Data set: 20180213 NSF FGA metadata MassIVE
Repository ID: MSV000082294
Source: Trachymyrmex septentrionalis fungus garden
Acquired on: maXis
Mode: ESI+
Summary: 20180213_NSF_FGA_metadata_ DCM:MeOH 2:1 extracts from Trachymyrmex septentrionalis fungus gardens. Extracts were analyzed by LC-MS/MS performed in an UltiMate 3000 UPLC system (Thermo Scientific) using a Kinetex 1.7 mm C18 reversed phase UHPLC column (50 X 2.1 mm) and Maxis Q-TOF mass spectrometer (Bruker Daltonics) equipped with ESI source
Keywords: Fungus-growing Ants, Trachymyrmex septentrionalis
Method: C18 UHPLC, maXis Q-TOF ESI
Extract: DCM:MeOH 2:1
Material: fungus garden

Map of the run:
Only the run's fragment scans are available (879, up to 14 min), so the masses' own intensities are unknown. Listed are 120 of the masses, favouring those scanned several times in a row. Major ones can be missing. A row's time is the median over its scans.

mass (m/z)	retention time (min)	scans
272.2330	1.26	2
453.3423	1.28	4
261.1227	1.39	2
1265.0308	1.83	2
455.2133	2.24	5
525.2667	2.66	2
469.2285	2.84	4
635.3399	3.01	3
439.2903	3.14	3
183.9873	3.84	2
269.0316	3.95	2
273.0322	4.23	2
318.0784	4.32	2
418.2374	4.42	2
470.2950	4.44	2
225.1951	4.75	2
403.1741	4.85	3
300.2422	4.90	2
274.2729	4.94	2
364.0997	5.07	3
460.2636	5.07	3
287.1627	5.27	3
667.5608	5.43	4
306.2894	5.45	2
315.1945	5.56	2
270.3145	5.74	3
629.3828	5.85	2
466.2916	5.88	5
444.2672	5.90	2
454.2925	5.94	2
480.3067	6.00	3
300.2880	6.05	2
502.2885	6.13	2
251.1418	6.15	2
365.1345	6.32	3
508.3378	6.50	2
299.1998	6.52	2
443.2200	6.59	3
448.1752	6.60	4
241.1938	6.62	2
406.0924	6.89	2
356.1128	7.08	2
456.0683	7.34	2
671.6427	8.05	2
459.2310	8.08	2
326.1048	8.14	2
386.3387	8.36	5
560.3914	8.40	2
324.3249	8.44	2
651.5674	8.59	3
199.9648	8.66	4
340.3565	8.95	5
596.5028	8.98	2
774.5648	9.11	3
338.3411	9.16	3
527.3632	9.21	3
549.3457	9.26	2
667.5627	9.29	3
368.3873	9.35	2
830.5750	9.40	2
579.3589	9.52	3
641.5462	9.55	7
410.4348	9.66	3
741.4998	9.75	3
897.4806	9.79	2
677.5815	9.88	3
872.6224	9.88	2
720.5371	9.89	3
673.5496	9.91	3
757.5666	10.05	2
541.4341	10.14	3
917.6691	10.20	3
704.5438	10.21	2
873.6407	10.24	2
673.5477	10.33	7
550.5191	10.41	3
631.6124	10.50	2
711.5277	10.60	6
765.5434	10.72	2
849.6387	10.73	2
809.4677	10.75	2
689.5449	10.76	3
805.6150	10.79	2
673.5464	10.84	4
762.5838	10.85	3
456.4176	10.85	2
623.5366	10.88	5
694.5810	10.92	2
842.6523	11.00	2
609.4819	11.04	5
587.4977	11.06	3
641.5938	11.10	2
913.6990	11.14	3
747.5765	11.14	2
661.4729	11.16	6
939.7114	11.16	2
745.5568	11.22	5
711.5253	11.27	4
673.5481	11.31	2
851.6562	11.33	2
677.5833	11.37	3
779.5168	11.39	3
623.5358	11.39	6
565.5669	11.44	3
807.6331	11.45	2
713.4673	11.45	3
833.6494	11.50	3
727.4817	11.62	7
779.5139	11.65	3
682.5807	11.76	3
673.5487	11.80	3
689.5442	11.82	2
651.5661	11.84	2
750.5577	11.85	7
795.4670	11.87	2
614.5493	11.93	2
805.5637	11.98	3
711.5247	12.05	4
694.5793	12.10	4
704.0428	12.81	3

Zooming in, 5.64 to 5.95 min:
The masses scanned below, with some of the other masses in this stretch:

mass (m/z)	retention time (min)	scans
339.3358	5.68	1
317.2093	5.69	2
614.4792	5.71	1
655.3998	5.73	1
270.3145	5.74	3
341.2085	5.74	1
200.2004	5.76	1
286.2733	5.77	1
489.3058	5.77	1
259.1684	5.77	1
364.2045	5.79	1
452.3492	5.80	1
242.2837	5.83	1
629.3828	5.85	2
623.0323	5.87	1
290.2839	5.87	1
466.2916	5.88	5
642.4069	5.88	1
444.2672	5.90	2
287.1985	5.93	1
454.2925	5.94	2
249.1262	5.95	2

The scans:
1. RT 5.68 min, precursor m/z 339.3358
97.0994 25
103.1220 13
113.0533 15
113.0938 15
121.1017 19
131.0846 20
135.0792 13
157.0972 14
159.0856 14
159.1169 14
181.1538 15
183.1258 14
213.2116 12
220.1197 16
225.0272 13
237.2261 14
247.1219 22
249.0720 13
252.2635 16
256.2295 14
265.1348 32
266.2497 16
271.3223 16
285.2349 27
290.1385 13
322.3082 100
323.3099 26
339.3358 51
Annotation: Ion formula C21H43N2O+; adduct and structure open. A better scan would help confirm this. Much of the strong signal is not assigned to this ion.

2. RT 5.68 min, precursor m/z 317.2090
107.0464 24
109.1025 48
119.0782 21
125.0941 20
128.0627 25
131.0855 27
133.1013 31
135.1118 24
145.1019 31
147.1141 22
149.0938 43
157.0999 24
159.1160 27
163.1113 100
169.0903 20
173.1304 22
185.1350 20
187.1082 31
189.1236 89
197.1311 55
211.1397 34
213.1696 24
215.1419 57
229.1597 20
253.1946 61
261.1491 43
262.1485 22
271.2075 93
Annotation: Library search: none. No confident formula. Losses from the precursor: CH2O2 + H2O to 253.1946. Small ions: 133.1013 C10H13+, 131.0855 C10H11+.

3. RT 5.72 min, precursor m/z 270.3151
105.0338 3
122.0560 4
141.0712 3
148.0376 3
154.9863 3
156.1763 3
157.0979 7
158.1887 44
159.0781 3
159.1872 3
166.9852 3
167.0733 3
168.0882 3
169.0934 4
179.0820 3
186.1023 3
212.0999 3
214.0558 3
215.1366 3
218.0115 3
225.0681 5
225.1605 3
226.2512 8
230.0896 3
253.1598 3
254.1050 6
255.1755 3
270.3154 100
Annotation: Ion formula C18H40N+; adduct and structure open.
Peak formulas, by exact mass: 158.1887 C10H24N+; 226.2512 C15H32N+ (C3H8 lost); 270.3154 C18H40N+ precursor

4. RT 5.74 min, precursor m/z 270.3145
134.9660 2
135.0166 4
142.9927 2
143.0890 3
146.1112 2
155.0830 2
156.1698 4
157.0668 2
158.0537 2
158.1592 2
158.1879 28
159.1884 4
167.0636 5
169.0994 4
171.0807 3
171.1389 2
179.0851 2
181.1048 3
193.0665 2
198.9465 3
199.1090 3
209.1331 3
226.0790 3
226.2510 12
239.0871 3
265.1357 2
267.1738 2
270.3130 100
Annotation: Ion formula probably C18H40N+.

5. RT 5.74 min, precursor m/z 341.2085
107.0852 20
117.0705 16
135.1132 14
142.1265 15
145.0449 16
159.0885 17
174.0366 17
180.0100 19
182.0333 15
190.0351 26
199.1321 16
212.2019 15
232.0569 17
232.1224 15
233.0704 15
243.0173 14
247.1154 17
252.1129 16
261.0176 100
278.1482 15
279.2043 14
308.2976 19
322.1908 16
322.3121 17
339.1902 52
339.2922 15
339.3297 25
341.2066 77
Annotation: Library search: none. No confident formula. Small ions: 117.0705 C9H9+, 107.0852 C8H11+.

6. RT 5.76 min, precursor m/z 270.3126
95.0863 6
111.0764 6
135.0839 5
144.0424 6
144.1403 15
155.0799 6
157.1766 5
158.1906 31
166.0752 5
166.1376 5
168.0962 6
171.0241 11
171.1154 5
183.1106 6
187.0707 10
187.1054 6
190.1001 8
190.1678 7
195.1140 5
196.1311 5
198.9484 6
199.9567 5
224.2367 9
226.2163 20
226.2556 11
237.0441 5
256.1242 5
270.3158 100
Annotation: Ion formula C18H40N+; adduct and structure open. A better scan would help confirm this.

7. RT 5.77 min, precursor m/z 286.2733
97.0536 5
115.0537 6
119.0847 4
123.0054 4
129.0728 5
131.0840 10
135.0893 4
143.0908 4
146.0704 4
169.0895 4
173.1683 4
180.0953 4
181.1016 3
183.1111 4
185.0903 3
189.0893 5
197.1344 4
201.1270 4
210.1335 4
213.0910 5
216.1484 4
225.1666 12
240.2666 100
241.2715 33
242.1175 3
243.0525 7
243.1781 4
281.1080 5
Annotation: Likely formula C17H35NO2 ([M+H]+, ion C17H36NO2+). Likely class: Carboxylic acids and derivatives.
Peak formulas, by exact mass: 240.2666 C16H34N+ (CH2O2 lost)

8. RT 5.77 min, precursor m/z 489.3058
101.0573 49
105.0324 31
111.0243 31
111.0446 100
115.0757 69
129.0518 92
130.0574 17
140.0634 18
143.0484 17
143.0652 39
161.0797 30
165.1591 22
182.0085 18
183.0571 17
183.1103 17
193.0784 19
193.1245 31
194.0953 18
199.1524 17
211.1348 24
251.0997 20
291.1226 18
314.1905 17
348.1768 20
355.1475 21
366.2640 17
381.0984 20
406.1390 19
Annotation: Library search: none. No confident formula. Small ions: 111.0446 C6H7O2+.

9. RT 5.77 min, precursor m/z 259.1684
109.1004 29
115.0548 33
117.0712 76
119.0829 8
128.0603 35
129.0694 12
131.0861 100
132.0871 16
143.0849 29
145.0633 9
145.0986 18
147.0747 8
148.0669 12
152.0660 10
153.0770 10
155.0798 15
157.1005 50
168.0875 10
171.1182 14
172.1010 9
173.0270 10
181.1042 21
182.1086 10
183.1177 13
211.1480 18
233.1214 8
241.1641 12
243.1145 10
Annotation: Likely formula C17H22O2 ([M+H]+, ion C17H23O2+).
Peak formulas, by exact mass: 109.1004 C8H13+; 115.0548 C9H7+; 129.0694 C10H9+; 131.0861 C10H11+; 143.0849 C11H11+; 145.0633 C10H9O+; 157.1005 C12H13+; 183.1177 C14H15+ (C3H8O2 lost); 211.1480 C16H19+ (CH4O2 lost)

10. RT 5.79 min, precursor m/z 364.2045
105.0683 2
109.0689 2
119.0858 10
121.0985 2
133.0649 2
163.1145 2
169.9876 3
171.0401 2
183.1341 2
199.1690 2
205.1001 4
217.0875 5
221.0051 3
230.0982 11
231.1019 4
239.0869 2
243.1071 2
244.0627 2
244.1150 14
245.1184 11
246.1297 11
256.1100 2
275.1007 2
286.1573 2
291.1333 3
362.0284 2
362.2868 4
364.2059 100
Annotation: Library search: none. No confident formula. Losses from the precursor: C6H6 to 286.1573. Small ions: 119.0858 C9H11+.

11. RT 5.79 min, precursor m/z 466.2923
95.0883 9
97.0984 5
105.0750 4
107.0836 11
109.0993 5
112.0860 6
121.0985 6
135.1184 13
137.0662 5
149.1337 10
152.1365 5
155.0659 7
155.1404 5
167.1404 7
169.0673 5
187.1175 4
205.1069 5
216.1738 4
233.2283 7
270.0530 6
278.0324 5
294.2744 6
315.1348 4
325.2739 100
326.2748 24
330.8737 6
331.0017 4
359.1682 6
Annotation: Level 3: LPE 17:1 | C22H44NO7P | [M+H]+.
Peak formulas, by exact mass: 216.1738 C15H22N+; 325.2739 C20H37O3+

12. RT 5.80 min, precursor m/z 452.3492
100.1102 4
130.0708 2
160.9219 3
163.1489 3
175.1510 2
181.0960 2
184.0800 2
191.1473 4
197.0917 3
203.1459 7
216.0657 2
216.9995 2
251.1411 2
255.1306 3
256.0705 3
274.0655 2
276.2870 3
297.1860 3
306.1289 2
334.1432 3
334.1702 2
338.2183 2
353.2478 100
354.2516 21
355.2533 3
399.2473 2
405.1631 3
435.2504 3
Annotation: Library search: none. Tentative formulas, best first: C30H46NO2+, score 0.14.

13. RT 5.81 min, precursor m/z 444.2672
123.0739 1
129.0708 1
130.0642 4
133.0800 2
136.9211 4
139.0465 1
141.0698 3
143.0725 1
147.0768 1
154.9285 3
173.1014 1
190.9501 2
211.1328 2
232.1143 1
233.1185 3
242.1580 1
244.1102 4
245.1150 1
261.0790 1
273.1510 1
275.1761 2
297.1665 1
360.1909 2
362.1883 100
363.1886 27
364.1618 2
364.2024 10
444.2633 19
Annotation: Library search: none. Tentative formulas, best first: C25H38N3O2S+, score 0.09.

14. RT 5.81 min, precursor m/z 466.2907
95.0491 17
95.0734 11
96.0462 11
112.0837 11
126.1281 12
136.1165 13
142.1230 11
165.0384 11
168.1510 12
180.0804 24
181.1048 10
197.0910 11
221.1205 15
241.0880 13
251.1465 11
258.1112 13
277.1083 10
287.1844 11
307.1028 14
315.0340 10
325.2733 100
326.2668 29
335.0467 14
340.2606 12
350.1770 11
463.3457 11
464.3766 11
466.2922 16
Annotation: Lipid: LPE 17:1 (C22H44NO7P, [M+H]+). Double-bond position and branching are not determined.
Peak formulas, by exact mass: 95.0491 C6H7O+; 126.1281 C8H16N+; 142.1230 C8H16NO+; 180.0804 C13H10N+; 258.1112 C8H21NO6P+; 325.2733 C20H37O3+; 326.2668 C19H36NO3+; 340.2606 C16H39NO4P+; 466.2922 C22H45NO7P+ precursor

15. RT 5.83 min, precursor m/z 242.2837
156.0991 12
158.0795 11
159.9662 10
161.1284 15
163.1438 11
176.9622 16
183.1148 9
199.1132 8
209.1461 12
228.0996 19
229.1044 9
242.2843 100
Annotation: Ion formula probably C16H36N+.

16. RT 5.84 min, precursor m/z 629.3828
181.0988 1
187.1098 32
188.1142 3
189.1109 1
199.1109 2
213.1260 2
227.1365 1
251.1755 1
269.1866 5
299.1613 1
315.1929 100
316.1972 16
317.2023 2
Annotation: Ion formula C40H53O6+; adduct and structure open. Likely class: Prenol lipids.
Peak formulas, by exact mass: 187.1098 C13H15O+; 315.1929 C20H27O3+

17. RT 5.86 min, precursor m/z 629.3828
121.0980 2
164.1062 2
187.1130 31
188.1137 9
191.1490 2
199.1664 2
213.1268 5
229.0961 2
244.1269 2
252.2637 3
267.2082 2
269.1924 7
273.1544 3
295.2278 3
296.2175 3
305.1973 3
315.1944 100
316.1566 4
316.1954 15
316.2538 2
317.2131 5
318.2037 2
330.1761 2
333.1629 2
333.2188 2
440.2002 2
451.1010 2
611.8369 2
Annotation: [2M+H]+ of C20H26O3; a weak lead is CC(C)c1ccc2c(c1)C(=O)CC1C(C)(C(=O)O)CCCC21C or something close to it. Another ion of the same compound would help confirm this.
Peak formulas, by exact mass: 213.1268 C15H17O+; 315.1944 C20H27O3+; 317.2131 C20H29O3+

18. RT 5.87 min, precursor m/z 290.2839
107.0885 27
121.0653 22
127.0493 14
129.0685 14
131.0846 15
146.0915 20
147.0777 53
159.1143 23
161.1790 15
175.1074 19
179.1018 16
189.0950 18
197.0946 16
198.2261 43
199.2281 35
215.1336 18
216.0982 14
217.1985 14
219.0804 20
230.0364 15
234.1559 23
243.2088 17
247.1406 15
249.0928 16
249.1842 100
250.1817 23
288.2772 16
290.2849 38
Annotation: Ion formula probably C20H36N+. Much of the strong signal is not assigned to this ion.

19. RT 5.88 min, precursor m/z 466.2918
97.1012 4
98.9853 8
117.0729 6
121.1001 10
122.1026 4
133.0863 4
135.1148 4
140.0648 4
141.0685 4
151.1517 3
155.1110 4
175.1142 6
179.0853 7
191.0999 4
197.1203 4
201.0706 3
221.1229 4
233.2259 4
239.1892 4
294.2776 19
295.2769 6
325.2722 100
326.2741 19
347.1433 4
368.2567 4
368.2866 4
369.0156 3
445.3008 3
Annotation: Lipid: LPE 17:1 (C22H44NO7P, [M+H]+). Double-bond position and branching are not determined.
Peak formulas, by exact mass: 98.9853 H4O4P+; 121.1001 C9H13+; 133.0863 C6H13O3+; 179.0853 C14H11+; 294.2776 C19H36NO+; 325.2722 C20H37O3+

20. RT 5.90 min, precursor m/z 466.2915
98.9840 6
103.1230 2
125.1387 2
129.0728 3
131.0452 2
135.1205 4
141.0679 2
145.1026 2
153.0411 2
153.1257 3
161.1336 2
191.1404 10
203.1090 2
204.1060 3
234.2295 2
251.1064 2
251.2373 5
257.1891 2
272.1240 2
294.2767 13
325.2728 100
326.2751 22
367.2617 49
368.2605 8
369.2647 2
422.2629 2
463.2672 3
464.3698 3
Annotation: Fragments are those of a lysophosphatidylethanolamine. Mass fits LPE 17:1, C22H44NO7P, as [M+H]+.
Peak formulas, by exact mass: 98.9840 H4O4P+; 251.2373 C17H31O+; 294.2767 C19H36NO+; 325.2728 C20H37O3+; 367.2617 C18H40O5P+ (C4H5NO2 lost)

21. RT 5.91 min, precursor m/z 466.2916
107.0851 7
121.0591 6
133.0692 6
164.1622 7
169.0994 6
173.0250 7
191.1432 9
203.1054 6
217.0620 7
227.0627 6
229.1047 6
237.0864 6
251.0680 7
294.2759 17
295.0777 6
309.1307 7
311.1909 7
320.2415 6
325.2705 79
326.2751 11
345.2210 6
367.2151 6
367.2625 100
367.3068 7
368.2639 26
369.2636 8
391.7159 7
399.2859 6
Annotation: lysophosphatidylethanolamine; LPE 17:1; C22H44NO7P; [M+H]+. The chain is known only by its carbons and double bonds.
Peak formulas, by exact mass: 107.0851 C8H11+; 191.1432 C13H19O+; 203.1054 C13H15O2+; 217.0620 C9H14O4P+; 237.0864 C9H18O5P+; 325.2705 C20H37O3+; 399.2859 C19H44O6P+ (C3HNO lost)

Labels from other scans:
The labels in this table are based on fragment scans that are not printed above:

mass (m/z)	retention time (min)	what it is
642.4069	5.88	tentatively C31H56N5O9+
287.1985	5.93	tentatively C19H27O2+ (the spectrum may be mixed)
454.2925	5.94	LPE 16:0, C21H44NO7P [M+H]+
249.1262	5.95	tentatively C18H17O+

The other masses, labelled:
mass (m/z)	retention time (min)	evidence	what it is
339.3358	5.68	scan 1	probably C21H43N2O+ (the spectrum may be mixed)
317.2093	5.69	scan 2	not assigned
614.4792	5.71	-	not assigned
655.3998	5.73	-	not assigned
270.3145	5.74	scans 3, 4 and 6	C18H40N+
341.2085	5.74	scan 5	not assigned
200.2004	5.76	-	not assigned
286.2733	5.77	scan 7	probably C17H35NO2 [M+H]+
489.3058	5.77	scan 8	not assigned
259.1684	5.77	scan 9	probably C17H22O2 [M+H]+
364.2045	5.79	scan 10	not assigned
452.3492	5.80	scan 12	not assigned
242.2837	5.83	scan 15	tentatively C16H36N+
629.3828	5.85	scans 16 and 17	tentatively CC(C)c1ccc2c(c1)C(=O)CC1C(C)(C(=O)O)CCCC21C or an isomer, C20H26O3 [2M+H]+
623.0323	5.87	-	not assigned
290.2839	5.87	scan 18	tentatively C20H36N+ (the spectrum may be mixed)
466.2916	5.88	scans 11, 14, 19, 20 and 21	LPE 17:1, C22H44NO7P [M+H]+
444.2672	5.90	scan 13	not assigned